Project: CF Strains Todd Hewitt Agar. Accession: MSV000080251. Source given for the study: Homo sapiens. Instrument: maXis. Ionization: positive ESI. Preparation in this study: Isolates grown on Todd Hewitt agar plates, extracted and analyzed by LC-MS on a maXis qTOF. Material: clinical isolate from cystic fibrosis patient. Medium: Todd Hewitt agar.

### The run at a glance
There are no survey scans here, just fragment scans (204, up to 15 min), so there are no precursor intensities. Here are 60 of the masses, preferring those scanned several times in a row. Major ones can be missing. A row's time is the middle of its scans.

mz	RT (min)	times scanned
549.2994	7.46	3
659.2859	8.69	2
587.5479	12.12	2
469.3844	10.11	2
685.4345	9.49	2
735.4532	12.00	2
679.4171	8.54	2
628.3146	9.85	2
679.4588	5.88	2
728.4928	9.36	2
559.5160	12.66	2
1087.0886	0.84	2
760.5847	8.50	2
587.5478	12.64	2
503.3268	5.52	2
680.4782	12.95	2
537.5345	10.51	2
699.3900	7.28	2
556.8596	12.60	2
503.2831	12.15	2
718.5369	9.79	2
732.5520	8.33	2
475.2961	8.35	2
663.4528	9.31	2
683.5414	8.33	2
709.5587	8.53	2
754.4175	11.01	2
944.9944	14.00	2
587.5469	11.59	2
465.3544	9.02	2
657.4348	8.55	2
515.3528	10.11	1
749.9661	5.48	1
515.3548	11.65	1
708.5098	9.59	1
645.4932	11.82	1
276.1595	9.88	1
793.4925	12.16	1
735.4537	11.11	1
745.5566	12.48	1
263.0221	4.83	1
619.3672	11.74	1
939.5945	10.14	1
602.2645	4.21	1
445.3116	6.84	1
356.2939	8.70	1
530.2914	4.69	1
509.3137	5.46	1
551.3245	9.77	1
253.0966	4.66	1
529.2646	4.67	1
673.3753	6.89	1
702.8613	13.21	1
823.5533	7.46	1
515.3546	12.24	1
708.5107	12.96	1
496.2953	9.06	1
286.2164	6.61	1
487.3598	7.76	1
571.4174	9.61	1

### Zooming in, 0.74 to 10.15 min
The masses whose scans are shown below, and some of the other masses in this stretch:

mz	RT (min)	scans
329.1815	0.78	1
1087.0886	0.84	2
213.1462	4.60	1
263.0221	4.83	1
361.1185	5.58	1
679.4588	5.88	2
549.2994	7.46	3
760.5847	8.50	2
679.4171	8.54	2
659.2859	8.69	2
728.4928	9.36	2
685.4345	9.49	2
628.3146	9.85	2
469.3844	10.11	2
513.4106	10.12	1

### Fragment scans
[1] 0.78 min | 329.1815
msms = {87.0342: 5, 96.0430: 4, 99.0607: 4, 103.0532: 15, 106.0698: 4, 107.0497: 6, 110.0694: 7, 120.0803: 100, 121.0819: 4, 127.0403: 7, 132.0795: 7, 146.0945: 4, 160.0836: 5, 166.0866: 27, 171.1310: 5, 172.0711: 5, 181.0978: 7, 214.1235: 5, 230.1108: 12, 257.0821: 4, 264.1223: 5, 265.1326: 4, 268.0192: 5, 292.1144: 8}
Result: Best ion formula, uncertain: C14H25N4O5+. The call may need more than this one scan.
Structure candidates for C14H24N4O5 [M+H]+, most likely first:
  Val-Pro-Asn, CC(C)C(N)C(=O)N1CCCC1C(=O)NC(CC(N)=O)C(=O)O (0.24)
  something else (0.76)
Peak formulas, by exact mass:
  m/z 230.1108 C9H16N3O4+ loss of C5H9NO
  m/z 181.0978 C9H13N2O2+
  m/z 172.0711 C6H10N3O3+
  m/z 166.0866 C9H12NO2+
  m/z 132.0795 C9H10N+
  m/z 120.0803 C8H10N+
  m/z 107.0497 C7H7O+
  m/z 103.0532 C8H7+

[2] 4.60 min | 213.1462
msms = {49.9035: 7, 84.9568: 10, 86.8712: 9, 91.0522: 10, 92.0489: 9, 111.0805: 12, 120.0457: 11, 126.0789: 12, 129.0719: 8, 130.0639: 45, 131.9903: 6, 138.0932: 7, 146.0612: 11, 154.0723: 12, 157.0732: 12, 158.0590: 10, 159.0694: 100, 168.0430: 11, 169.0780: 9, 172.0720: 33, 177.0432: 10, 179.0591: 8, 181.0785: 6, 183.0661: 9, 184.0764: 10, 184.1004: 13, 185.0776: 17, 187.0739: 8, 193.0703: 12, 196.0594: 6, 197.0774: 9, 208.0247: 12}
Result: Losses from the precursor: C3H9N to 154.0723.

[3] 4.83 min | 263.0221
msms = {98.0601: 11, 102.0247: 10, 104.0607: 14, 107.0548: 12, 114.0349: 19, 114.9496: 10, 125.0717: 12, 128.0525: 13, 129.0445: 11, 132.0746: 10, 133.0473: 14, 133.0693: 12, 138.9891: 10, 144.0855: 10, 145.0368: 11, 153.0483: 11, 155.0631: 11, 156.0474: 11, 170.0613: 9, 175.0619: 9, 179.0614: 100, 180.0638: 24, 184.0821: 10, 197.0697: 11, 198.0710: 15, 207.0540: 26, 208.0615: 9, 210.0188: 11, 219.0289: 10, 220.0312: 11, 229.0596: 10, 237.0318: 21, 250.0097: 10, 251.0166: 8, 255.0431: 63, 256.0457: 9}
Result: Best ion formula, uncertain: C13H8KN2O2+. This ion alone may not settle the call. Some main peaks are unassigned, so the spectrum may be mixed.

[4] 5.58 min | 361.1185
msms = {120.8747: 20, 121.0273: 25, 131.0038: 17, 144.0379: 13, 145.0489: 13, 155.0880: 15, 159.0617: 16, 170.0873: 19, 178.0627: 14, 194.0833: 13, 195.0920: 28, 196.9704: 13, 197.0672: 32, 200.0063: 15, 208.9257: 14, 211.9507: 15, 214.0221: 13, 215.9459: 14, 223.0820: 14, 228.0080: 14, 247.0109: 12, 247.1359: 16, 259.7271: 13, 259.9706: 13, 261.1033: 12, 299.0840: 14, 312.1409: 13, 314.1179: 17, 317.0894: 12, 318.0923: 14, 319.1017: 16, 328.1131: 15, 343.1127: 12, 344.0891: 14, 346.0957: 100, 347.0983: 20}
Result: Best ion formula, uncertain: C21H17N2O4+.

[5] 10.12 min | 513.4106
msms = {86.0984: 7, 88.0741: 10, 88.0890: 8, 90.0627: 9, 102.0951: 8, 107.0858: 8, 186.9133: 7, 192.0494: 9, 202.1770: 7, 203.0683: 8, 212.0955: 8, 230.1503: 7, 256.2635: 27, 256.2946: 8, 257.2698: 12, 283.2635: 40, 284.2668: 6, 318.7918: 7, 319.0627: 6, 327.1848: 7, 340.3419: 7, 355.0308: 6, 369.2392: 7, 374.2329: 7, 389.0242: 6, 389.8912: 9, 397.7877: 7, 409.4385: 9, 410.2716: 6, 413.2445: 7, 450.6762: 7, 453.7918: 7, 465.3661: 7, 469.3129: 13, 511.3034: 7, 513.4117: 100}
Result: Small ions: 107.0858 C8H11+, 88.0741 C4H10NO+.

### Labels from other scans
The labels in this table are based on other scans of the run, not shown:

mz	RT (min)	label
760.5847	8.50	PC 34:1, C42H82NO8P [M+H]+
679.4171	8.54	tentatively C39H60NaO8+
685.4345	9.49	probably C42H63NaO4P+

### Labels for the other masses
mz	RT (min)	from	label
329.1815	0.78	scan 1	tentatively C14H25N4O5+
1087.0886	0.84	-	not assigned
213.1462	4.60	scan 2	not assigned
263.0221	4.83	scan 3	tentatively C13H8KN2O2+ (the spectrum may be mixed)
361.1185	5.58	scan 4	tentatively C21H17N2O4+
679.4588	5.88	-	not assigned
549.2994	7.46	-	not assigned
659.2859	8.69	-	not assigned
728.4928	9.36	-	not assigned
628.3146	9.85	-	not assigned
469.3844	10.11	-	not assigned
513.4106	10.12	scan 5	not assigned